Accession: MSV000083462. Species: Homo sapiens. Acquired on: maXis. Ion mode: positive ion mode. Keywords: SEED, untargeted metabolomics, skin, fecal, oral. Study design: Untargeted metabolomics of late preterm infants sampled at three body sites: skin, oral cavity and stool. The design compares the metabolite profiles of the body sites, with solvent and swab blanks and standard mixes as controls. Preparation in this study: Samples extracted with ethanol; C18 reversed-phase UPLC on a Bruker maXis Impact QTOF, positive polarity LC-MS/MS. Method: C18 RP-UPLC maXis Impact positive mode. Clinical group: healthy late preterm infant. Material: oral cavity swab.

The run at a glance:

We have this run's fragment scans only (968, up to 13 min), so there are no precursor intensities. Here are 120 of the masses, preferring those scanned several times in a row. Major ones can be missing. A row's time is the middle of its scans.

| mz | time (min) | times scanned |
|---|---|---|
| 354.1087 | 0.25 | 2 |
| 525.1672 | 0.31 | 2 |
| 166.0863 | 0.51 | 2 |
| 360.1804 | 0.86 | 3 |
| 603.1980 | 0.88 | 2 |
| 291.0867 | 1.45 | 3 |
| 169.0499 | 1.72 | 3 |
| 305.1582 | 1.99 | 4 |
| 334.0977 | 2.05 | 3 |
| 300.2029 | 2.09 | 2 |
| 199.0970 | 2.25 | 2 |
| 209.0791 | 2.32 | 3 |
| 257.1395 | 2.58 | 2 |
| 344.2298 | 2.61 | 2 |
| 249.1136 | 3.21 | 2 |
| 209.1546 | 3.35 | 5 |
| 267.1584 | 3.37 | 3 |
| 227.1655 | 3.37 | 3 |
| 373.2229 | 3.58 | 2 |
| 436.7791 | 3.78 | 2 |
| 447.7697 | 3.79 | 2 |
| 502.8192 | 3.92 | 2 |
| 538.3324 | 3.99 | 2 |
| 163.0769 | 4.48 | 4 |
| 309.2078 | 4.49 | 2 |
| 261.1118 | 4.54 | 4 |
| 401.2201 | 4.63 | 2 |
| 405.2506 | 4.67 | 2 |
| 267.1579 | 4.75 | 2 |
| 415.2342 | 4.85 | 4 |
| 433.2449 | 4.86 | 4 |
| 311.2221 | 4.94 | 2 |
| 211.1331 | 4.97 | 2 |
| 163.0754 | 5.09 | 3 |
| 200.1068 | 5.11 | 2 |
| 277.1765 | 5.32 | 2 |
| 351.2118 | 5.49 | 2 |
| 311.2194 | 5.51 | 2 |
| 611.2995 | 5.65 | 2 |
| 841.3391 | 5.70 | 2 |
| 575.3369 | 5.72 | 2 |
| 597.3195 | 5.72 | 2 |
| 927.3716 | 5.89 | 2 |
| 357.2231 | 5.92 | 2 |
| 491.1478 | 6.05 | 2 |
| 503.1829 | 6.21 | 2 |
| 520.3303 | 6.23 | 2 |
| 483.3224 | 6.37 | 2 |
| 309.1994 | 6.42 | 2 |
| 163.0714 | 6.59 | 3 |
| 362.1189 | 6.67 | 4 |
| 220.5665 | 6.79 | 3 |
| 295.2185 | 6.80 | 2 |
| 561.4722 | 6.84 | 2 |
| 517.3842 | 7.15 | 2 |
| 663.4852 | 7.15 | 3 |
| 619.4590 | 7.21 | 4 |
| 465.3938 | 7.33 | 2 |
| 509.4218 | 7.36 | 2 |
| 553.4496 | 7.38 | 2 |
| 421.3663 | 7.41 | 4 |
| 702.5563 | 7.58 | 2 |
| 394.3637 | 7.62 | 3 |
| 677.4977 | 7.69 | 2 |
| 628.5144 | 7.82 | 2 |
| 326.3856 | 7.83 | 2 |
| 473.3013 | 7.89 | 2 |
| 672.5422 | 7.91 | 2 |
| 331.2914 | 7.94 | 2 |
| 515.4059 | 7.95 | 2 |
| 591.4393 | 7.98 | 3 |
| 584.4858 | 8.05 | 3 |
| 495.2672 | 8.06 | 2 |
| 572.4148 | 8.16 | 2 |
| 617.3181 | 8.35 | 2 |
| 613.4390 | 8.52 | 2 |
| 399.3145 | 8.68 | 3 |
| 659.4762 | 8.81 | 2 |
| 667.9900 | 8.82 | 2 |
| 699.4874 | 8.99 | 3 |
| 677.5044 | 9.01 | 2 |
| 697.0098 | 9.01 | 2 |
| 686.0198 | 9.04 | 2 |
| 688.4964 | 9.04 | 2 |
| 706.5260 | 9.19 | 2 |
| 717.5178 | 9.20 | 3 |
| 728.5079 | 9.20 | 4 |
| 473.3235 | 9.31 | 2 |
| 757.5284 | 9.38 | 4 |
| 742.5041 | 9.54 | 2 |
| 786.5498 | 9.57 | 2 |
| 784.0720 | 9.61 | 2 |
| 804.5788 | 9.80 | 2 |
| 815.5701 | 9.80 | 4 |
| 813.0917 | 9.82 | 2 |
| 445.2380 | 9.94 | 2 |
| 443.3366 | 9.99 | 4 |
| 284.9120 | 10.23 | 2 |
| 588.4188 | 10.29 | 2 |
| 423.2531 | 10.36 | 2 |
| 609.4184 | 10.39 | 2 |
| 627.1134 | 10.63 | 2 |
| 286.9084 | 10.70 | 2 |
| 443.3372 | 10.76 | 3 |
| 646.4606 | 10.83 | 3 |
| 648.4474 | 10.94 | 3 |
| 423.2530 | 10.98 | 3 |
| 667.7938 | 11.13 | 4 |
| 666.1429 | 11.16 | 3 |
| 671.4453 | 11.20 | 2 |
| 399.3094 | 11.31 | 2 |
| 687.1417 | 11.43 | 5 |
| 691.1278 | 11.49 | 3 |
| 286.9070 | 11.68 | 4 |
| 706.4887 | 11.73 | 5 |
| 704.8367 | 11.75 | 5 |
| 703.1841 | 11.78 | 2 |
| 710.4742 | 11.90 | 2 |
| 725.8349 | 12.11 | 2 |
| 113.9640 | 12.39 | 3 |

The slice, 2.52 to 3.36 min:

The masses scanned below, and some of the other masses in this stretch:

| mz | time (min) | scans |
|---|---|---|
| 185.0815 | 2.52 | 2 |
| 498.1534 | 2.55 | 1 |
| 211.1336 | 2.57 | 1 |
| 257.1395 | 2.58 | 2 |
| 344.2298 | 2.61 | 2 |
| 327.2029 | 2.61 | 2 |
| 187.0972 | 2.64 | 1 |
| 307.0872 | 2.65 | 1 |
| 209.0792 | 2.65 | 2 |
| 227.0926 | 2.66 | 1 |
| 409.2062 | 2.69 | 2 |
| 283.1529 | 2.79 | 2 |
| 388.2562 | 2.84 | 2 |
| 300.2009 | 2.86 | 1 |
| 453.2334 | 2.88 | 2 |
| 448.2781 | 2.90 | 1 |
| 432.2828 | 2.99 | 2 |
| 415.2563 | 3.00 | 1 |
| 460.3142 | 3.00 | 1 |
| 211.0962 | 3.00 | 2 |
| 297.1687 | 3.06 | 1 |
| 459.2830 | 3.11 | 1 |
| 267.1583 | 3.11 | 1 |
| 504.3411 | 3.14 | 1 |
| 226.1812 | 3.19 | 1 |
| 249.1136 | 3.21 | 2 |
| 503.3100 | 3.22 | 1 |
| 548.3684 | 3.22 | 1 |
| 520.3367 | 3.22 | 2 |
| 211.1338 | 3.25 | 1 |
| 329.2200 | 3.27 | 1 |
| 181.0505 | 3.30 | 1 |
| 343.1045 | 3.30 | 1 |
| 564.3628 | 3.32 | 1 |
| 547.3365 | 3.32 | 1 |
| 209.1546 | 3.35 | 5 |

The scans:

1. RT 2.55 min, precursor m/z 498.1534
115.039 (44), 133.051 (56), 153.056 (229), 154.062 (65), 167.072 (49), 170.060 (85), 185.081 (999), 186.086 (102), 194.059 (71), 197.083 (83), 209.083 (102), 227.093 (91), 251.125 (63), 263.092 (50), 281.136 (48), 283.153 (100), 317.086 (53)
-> Tentative composition C19H29N3NaO9S+. This ion alone may not settle the call.
Peak assignments:
209.083 C11H13O4+
197.083 C10H13O4+
167.072 C9H11O3+
153.056 C8H9O3+
133.051 C5H9O4+
115.039 C5H7O3+

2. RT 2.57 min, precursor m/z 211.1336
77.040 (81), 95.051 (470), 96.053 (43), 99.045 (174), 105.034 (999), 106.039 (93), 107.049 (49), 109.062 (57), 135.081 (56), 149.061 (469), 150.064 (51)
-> C12H19O3+; most likely C12H18O3 as [M+H]+. No structure assigned.
Peak assignments:
149.061 C9H9O2+
135.081 C9H11O+ loss of C3H8O2
107.049 C7H7O+
105.034 C7H5O+
99.045 C5H7O2+
95.051 C6H7O+
77.040 C6H5+

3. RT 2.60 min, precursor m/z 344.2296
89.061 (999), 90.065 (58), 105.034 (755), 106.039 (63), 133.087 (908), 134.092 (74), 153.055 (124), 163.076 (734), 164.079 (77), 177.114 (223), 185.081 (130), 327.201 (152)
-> heptaethylene glycol, OCCOCCOCCOCCOCCOCCOCCO; C14H30O8, [M+NH4]+. No standard was run.
Candidates for C14H30O8 [M+NH4]+, with the chance of each:
heptaethylene glycol, OCCOCCOCCOCCOCCOCCOCCO: 94%
none of these: 6%
Peak assignments:
327.201 C14H31O8+ loss of NH3
185.081 C9H13O4+
177.114 C8H17O4+ from *CCOCCOCCOCCO
163.076 C10H11O2+
153.055 C8H9O3+
133.087 C6H13O3+ from *CCOCCOCCO
105.034 C7H5O+
89.061 C4H9O2+ from *CCOCCO

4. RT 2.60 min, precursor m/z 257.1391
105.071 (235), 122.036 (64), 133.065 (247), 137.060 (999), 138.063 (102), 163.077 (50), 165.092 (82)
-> C13H21O5+; most likely C13H20O5 as [M+H]+. No structure assigned.
Candidates for C13H20O5 [M+H]+, with the chance of each:
2-[4-(3-Hydroxypropyl)-2-methoxyphenoxy]-1,3-propanediol, COc1cc(CCCO)ccc1OC(CO)CO: 50%
none of these: 50%
Peak assignments:
165.092 C10H13O2+ loss of C3H8O3
163.077 C10H11O2+
137.060 C8H9O2+
133.065 C9H9O+
105.071 C8H9+

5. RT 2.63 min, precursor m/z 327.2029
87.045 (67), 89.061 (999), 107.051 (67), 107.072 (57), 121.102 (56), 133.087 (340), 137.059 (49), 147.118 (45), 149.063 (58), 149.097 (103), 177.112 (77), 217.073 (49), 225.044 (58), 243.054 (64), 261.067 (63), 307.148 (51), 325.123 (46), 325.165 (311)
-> Elutes with scan 3, and together they fit one molecule, C14H30O8, as [M+NH4]+ there and [M+H]+ here. heptaethylene glycol, OCCOCCOCCOCCOCCOCCOCCO; C14H30O8, [M+H]+. No standard was run. Class: Organooxygen compounds.
Candidates for C14H30O8 [M+H]+, with the chance of each:
heptaethylene glycol, OCCOCCOCCOCCOCCOCCOCCO: 93%
none of these: 7%
Peak assignments:
177.112 C8H17O4+ from *CCOCCOCCOCCO
149.097 C10H13O+
147.118 C11H15+
137.059 C8H9O2+
133.087 C6H13O3+ from *CCOCCOCCO
121.102 C9H13+
107.072 C4H11O3+ from *OCCOCCO
107.051 C7H7O+
89.061 C4H9O2+ from *CCOCCO
87.045 C4H7O2+

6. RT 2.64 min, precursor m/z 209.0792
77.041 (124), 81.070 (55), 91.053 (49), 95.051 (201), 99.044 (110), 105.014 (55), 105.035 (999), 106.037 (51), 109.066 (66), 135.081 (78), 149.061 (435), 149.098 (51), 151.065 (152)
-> C11H13O4+; most likely C11H12O4 as [M+H]+. No structure assigned. This scan alone may not settle the call.
Peak assignments:
149.061 C9H9O2+ loss of C2H4O2
135.081 C9H11O+ loss of C2H2O3
109.066 C7H9O+
105.035 C7H5O+
99.044 C5H7O2+
95.051 C6H7O+
91.053 C7H7+
81.070 C6H9+

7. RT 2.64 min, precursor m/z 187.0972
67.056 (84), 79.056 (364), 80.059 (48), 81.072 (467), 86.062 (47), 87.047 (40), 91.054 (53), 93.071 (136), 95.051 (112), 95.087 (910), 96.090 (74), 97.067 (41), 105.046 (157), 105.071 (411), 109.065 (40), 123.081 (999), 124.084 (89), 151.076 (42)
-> C9H15O4+; most likely C9H14O4 as [M+H]+. No structure assigned.
Peak assignments:
151.076 C9H11O2+ loss of 2 H2O
123.081 C8H11O+ loss of CH2O2 + H2O
109.065 C7H9O+ loss of C2H6O3
105.071 C8H9+
97.067 C6H9O+ loss of C3H6O3
95.087 C7H11+ loss of C2H4O4
95.051 C6H7O+ loss of C3H8O3
93.071 C7H9+ loss of C2H6O4
91.054 C7H7+
81.072 C6H9+
79.056 C6H7+
67.056 C5H7+

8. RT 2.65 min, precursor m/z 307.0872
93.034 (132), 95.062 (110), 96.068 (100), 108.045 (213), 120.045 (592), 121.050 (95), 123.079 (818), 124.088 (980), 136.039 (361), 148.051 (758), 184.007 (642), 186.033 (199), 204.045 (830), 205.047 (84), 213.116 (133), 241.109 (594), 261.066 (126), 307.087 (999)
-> [M+H]+ of C13H14N4O3S, probably Cc1cc(C)nc(NS(=O)(=O)c2ccc(NC=O)cc2)n1. Class: Benzene and substituted derivatives.
Candidates for C13H14N4O3S [M+H]+, with the chance of each:
Cc1cc(C)nc(NS(=O)(=O)c2ccc(NC=O)cc2)n1: 72%
none of these: 28%
Peak assignments:
307.087 C13H15N4O3S+ precursor
241.109 C13H13N4O+ loss of H2O2S
213.116 C12H13N4+ loss of CH2O3S
204.045 C6H10N3O3S+
186.033 C6H8N3O2S+ from *S(=O)(=O)Nc1nc(C)cc(C)n1
184.007 C7H6NO3S+ from *S(=O)(=O)c1ccc(NC=O)cc1
148.051 C7H6N3O+
136.039 C7H6NO2+
124.088 C6H10N3+ from *Nc1nc(C)cc(C)n1
120.045 C7H6NO+ from *c1ccc(NC=O)cc1
108.045 C6H6NO+
95.062 C5H7N2+
93.034 C6H5O+

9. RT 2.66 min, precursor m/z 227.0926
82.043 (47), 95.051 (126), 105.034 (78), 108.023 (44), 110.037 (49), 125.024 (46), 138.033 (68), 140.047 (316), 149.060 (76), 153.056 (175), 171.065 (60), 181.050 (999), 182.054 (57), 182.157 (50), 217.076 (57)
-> C11H15O5+; most likely C11H14O5 as [M+H]+. No structure assigned. Class: Organooxygen compounds.
Candidates for C11H14O5 [M+H]+, with the chance of each:
COc1cc(C(=O)CCO)cc(OC)c1O: 49%
3-hydroxy-1-(3-hydroxy-4,5-dimethoxyphenyl)propan-1-one, COc1cc(C(=O)CCO)cc(O)c1OC: 4%
none of these: 47%
Peak assignments:
181.050 C9H9O4+ loss of C2H6O
171.065 C8H11O4+ loss of C3H4O
153.056 C8H9O3+ loss of C3H6O2
149.060 C9H9O2+ loss of C2H6O3
125.024 C6H5O3+
105.034 C7H5O+
95.051 C6H7O+

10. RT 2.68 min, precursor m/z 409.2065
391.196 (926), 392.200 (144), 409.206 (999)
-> Losses from the precursor: H2O to 391.196. Ranked ion formulas (unconfirmed): C23H26FN4O2+, score 0.63. If right, neutral C23H25FN4O2, [M+H]+.

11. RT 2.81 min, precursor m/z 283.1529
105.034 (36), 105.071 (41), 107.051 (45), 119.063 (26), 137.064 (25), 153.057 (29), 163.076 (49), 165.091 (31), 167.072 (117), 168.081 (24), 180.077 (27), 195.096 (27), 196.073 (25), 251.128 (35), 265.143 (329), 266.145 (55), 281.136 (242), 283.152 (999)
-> Tentative composition C15H23O5+. This scan alone may not settle the call.
Peak assignments:
283.152 C15H23O5+ precursor
265.143 C15H21O4+ loss of H2O
251.128 C14H19O4+ loss of CH4O
167.072 C9H11O3+
165.091 C10H13O2+
163.076 C10H11O2+
153.057 C8H9O3+
107.051 C7H7O+
105.071 C8H9+
105.034 C7H5O+

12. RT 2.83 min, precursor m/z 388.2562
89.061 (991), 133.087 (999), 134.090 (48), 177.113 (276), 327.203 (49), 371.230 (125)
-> [M+NH4]+ of C16H34O9, probably Octaethylene glycol, OCCOCCOCCOCCOCCOCCOCCOCCO. Class: Organooxygen compounds.
Candidates for C16H34O9 [M+NH4]+, with the chance of each:
Octaethylene glycol, OCCOCCOCCOCCOCCOCCOCCOCCO: 89%
none of these: 11%
Peak assignments:
371.230 C16H35O9+ loss of NH3
327.203 C14H31O8+ from *OCCOCCOCCOCCOCCOCCOCCO
177.113 C8H17O4+ from *CCOCCOCCOCCO
133.087 C6H13O3+ from *CCOCCOCCO
89.061 C4H9O2+ from *CCOCCO

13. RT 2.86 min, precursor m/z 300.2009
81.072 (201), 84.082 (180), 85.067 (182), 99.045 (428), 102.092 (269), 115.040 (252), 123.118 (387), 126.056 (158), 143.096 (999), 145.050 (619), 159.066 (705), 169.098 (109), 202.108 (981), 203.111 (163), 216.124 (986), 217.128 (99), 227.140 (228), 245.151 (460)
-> Low-mass fragments fit 84.082 C5H10N+, 81.072 C6H9+.

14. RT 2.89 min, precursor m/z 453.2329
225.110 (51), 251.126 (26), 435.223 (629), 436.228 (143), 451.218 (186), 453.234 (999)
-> C19H34N4NaO7+; most likely C19H34N4O7 as [M+Na]+. No structure assigned. This ion alone may not settle the call.
Peak assignments:
453.234 C19H34N4NaO7+ precursor
435.223 C19H32N4NaO6+ loss of H2O

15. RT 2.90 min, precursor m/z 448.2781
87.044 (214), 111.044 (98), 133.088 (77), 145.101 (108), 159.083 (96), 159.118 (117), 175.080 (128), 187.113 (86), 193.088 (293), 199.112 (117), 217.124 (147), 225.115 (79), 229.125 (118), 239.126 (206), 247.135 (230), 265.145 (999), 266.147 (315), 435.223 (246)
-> Appears at about the same time as scan 14, and together they fit one molecule, C19H34N4O7, as [M+Na]+ there and [M+NH4]+ here. So this ion is probably C19H38N5O7+.

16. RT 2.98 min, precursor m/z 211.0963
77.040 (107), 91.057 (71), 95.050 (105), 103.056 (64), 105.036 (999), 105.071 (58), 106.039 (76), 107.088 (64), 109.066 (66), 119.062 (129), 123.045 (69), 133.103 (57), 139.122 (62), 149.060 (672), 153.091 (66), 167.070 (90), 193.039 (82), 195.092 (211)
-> C11H15O4+; most likely C11H14O4 as [M+H]+. No structure assigned.
Candidates for C11H14O4 [M+H]+, with the chance of each:
2-(2-Hydroxyethoxy)ethyl benzoate, O=C(OCCOCCO)c1ccccc1: 39%
2-(methoxymethoxy)ethyl benzoate, COCOCCOC(=O)c1ccccc1: 21%
[(3R)-3,4-dihydroxybutyl] benzoate, O=C(OCCC(O)CO)c1ccccc1: 3%
none of these: 37%
Peak assignments:
167.070 C9H11O3+ loss of C2H4O
153.091 C9H13O2+ loss of C2H2O2
149.060 C9H9O2+ loss of C2H6O2
133.103 C10H13+ loss of CH2O4
123.045 C7H7O2+ loss of C4H8O2
109.066 C7H9O+
105.071 C8H9+
105.036 C7H5O+
103.056 C8H7+
95.050 C6H7O+
91.057 C7H7+
77.040 C6H5+

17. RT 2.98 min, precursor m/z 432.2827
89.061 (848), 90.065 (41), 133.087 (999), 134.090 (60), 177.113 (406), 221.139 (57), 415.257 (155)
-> [M+NH4]+ of C18H38O10, probably Nonaethylene glycol, OCCOCCOCCOCCOCCOCCOCCOCCOCCO. Class: Organooxygen compounds.
Candidates for C18H38O10 [M+NH4]+, with the chance of each:
Nonaethylene glycol, OCCOCCOCCOCCOCCOCCOCCOCCOCCO: 87%
none of these: 13%
Peak assignments:
415.257 C18H39O10+ loss of NH3
221.139 C10H21O5+ from *CCOCCOCCOCCOCCO
177.113 C8H17O4+ from *CCOCCOCCOCCO
133.087 C6H13O3+ from *CCOCCOCCO
89.061 C4H9O2+ from *CCOCCO

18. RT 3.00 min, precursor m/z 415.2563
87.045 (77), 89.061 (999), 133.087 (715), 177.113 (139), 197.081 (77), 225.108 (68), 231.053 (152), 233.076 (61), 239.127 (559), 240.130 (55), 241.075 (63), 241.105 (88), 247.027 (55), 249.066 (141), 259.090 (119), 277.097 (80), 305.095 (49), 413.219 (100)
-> Appears at about the same time as scan 17, and together they fit one molecule, C18H38O10, as [M+NH4]+ there and [M+H]+ here. [M+H]+ of C18H38O10, probably Nonaethylene glycol, OCCOCCOCCOCCOCCOCCOCCOCCOCCO.
Candidates for C18H38O10 [M+H]+, with the chance of each:
Nonaethylene glycol, OCCOCCOCCOCCOCCOCCOCCOCCOCCO: 72%
none of these: 28%
Peak assignments:
197.081 C10H13O4+
177.113 C8H17O4+ from *CCOCCOCCOCCO
133.087 C6H13O3+ from *CCOCCOCCO
89.061 C4H9O2+ from *CCOCCO
87.045 C4H7O2+

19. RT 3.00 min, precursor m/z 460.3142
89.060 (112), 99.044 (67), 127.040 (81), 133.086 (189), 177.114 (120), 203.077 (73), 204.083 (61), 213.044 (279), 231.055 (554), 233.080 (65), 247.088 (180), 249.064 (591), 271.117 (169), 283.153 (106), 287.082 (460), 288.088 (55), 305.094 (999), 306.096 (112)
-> Tentative composition C20H46NO10+. This scan alone may not settle the call. Some main peaks are unassigned, so the spectrum may be mixed.

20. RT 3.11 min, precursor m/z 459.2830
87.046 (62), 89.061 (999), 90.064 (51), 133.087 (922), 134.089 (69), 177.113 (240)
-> The ion is C20H43O11+.
Peak assignments:
177.113 C8H17O4+
133.087 C6H13O3+
89.061 C4H9O2+
87.046 C4H7O2+

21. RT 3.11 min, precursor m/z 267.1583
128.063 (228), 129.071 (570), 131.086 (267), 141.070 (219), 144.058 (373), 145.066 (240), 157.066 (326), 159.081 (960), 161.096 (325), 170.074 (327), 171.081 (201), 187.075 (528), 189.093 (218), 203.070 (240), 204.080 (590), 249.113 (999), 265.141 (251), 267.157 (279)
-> Tentative composition C15H23O4+. This scan alone may not settle the call.

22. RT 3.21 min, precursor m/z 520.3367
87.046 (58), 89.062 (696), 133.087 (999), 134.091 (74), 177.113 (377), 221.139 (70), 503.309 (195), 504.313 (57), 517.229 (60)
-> Neutral formula C22H46O12 ([M+NH4]+); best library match undecaethylene glycol, SMILES OCCOCCOCCOCCOCCOCCOCCOCCOCCOCCOCCO. Regioisomers cannot be ruled out by MS2. Compound class: Organic oxygen compounds > Organooxygen compounds.
Peak assignments:
503.309 C22H47O12+ loss of NH3
221.139 C10H21O5+ from *CCOCCOCCOCCOCCO
177.113 C8H17O4+ from *CCOCCOCCOCCO
133.087 C6H13O3+ from *CCOCCOCCO
89.062 C4H9O2+ from *CCOCCO
87.046 C4H7O2+

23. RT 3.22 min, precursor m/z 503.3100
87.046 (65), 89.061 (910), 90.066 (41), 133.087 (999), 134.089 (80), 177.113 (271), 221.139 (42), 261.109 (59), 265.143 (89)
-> Appears at about the same time as scan 22, and the two masses fit one molecule, C22H46O12, as [M+NH4]+ there and [M+H]+ here. Neutral formula C22H46O12 ([M+H]+); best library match undecaethylene glycol, SMILES OCCOCCOCCOCCOCCOCCOCCOCCOCCOCCOCCO. Regioisomers cannot be ruled out by MS2. (Organic oxygen compounds / Organooxygen compounds).
Peak assignments:
221.139 C10H21O5+ from *CCOCCOCCOCCOCCO
177.113 C8H17O4+ from *CCOCCOCCOCCO
133.087 C6H13O3+ from *CCOCCOCCO
89.061 C4H9O2+ from *CCOCCO
87.046 C4H7O2+

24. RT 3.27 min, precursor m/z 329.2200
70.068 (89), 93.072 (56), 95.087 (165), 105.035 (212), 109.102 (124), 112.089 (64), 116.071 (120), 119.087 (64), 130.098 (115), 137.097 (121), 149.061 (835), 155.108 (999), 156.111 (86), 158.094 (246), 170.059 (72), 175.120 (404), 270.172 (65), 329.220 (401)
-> Tentative composition C15H29N4O4+.
Candidates for C15H28N4O4 [M+H]+, with the chance of each:
CCCCCC(=O)CCC(=O)NC(CCCNC(=N)N)C(=O)O (in silico): 15%
none of these: 85%
Peak assignments:
329.220 C15H29N4O4+ precursor
270.172 C14H24NO4+ loss of CH5N3
175.120 C6H15N4O2+
158.094 C6H12N3O2+
155.108 C9H15O2+
149.061 C9H9O2+
137.097 C9H13O+
130.098 C5H12N3O+
119.087 C9H11+
116.071 C5H10NO2+
109.102 C8H13+
105.035 C7H5O+
95.087 C7H11+
93.072 C7H9+

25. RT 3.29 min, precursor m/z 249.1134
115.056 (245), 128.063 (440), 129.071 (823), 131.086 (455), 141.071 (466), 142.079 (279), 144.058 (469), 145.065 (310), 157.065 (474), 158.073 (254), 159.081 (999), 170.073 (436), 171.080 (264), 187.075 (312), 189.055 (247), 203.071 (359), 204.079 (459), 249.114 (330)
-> The ion is C14H17O4+.
Peak assignments:
249.114 C14H17O4+ precursor
203.071 C12H11O3+ loss of C2H6O
189.055 C11H9O3+ loss of C3H8O
187.075 C12H11O2+ loss of C2H6O2
171.080 C12H11O+ loss of C2H6O3
159.081 C11H11O+ loss of C3H6O3
157.065 C11H9O+ loss of C3H8O3
145.065 C10H9O+
141.071 C11H9+
131.086 C10H11+
129.071 C10H9+
115.056 C9H7+

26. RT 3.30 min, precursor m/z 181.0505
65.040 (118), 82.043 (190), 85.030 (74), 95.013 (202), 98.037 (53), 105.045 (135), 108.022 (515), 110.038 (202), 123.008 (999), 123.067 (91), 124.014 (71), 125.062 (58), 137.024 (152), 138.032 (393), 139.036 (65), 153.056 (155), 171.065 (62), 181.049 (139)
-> The ion is C9H9O4+. Class: Benzene and substituted derivatives.
Peak assignments:
181.049 C9H9O4+ precursor
153.056 C8H9O3+ loss of CO
137.024 C7H5O3+ loss of C2H4O
125.062 C7H9O2+ loss of C2O2
95.013 C5H3O2+ loss of C4H6O2
85.030 C4H5O2+ loss of C5H4O2
65.040 C5H5+

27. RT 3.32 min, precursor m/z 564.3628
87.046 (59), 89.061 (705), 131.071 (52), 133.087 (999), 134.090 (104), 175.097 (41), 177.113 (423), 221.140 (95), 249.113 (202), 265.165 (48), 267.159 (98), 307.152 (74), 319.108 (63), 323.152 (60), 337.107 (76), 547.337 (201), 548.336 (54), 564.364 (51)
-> [M+NH4]+ of C24H50O13. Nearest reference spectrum dodecaethylene glycol, OCCOCCOCCOCCOCCOCCOCCOCCOCCOCCOCCOCCO; the fit is partial, so an isomer is as likely. Class: Organic oxygen compounds > Organooxygen compounds.
Peak assignments:
564.364 C24H54NO13+ precursor
548.336 C23H50NO13+ loss of CH4
547.337 C24H51O13+ loss of NH3
265.165 C12H25O6+
221.140 C10H21O5+
177.113 C8H17O4+
175.097 C8H15O4+
133.087 C6H13O3+
131.071 C6H11O3+
89.061 C4H9O2+
87.046 C4H7O2+

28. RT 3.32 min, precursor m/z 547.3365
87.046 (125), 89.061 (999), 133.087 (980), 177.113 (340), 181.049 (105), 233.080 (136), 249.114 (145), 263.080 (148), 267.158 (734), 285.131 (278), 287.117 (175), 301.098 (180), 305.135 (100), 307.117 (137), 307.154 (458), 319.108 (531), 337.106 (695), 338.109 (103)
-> Elutes with scan 27, and the two masses fit one molecule, C24H50O13, as [M+NH4]+ there and [M+H]+ here. [M+H]+ of C24H50O13, probably dodecaethylene glycol, OCCOCCOCCOCCOCCOCCOCCOCCOCCOCCOCCOCCO. Class: Organooxygen compounds.
Candidates for C24H50O13 [M+H]+, with the chance of each:
dodecaethylene glycol, OCCOCCOCCOCCOCCOCCOCCOCCOCCOCCOCCOCCO: 77%
none of these: 23%
Peak assignments:
287.117 C13H19O7+
267.158 C15H23O4+
263.080 C10H15O8+
249.114 C14H17O4+
233.080 C13H13O4+
181.049 C9H9O4+
177.113 C8H17O4+ from *CCOCCOCCOCCO
133.087 C6H13O3+ from *CCOCCOCCO
89.061 C4H9O2+ from *CCOCCO
87.046 C4H7O2+

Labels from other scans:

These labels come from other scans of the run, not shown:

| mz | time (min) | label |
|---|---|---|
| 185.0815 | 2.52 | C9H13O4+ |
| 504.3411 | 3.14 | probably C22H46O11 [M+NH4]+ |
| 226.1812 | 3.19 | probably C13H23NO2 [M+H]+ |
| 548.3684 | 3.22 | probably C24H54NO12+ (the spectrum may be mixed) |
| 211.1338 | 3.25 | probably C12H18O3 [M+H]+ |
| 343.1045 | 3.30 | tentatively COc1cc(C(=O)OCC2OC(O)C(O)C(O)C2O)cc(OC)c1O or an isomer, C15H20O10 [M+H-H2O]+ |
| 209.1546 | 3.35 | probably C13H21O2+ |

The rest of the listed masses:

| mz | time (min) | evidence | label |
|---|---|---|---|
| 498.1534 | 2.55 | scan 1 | tentatively C19H29N3NaO9S+ |
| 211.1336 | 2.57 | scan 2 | probably C12H18O3 [M+H]+ |
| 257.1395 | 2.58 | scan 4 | probably C13H20O5 [M+H]+ |
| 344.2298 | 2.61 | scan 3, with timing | probably [M+NH4]+ of the molecule that gives 327.2029 (heptaethylene glycol), usually a lab contaminant |
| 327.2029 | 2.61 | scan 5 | heptaethylene glycol, C14H30O8 [M+H]+, usually a lab contaminant |
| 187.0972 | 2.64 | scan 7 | probably C9H14O4 [M+H]+ |
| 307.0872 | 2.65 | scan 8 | likely Cc1cc(C)nc(NS(=O)(=O)c2ccc(NC=O)cc2)n1, C13H14N4O3S [M+H]+ |
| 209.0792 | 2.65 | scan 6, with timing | probably C11H12O4 [M+H]+, though it may just be [M+Na]+ of the molecule that gives 187.0972 (C9H14O4) |
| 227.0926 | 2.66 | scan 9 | probably C11H14O5 [M+H]+ |
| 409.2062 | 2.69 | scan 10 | unknown |
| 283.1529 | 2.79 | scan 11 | tentatively C15H23O5+ |
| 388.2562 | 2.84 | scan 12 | likely Octaethylene glycol, C16H34O9 [M+NH4]+, usually a lab contaminant |
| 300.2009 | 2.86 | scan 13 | unknown |
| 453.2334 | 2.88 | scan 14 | probably C19H34N4O7 [M+Na]+ |
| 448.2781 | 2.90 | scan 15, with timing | probably [M+NH4]+ of the molecule that gives 453.2334 (C19H34N4O7) |
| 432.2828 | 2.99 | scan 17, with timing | probably [M+NH4]+ of the molecule that gives 415.2563 (likely Nonaethylene glycol), usually a lab contaminant |
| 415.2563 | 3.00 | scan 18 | likely Nonaethylene glycol, C18H38O10 [M+H]+, usually a lab contaminant |
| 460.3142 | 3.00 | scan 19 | tentatively C20H46NO10+ (the spectrum may be mixed) |
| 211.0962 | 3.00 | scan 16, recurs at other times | probably C11H14O4 [M+H]+ (perhaps background, or a peak's tail) |
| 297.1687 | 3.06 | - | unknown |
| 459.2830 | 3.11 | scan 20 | C20H43O11+, in a PEG-type series, so probably a contaminant |
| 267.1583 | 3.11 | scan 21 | tentatively C15H23O4+ |
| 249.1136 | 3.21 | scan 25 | C14H17O4+ |
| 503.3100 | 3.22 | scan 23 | putatively undecaethylene glycol, C22H46O12 [M+H]+, usually a lab contaminant |
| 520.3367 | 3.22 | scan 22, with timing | probably [M+NH4]+ of the molecule that gives 503.3100 (putatively undecaethylene glycol), usually a lab contaminant |
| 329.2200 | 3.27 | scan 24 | tentatively C15H29N4O4+ |
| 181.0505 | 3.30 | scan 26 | C9H9O4+ |
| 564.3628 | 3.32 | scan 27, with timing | probably [M+NH4]+ of the molecule that gives 547.3365 (likely dodecaethylene glycol), usually a lab contaminant |
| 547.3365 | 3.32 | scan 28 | likely dodecaethylene glycol, C24H50O13 [M+H]+, usually a lab contaminant |

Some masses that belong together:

- At 2.61 min, 2 masses probably come from one molecule, heptaethylene glycol (C14H30O8), usually a lab contaminant: 327.2029 [M+H]+ and 344.2298 [M+NH4]+.
- At 2.88 min, 2 masses probably come from one molecule, C19H34N4O7: 453.2334 [M+Na]+ and 448.2781 [M+NH4]+.
- At 3.00 min, 2 masses probably come from one molecule, likely Nonaethylene glycol (C18H38O10), usually a lab contaminant: 415.2563 [M+H]+ and 432.2828 [M+NH4]+.
- At 3.22 min, 2 masses probably come from one molecule, putatively undecaethylene glycol (C22H46O12), usually a lab contaminant: 503.3100 [M+H]+ and 520.3367 [M+NH4]+.
- At 3.32 min, 2 masses probably come from one molecule, likely dodecaethylene glycol (C24H50O13), usually a lab contaminant: 547.3365 [M+H]+ and 564.3628 [M+NH4]+.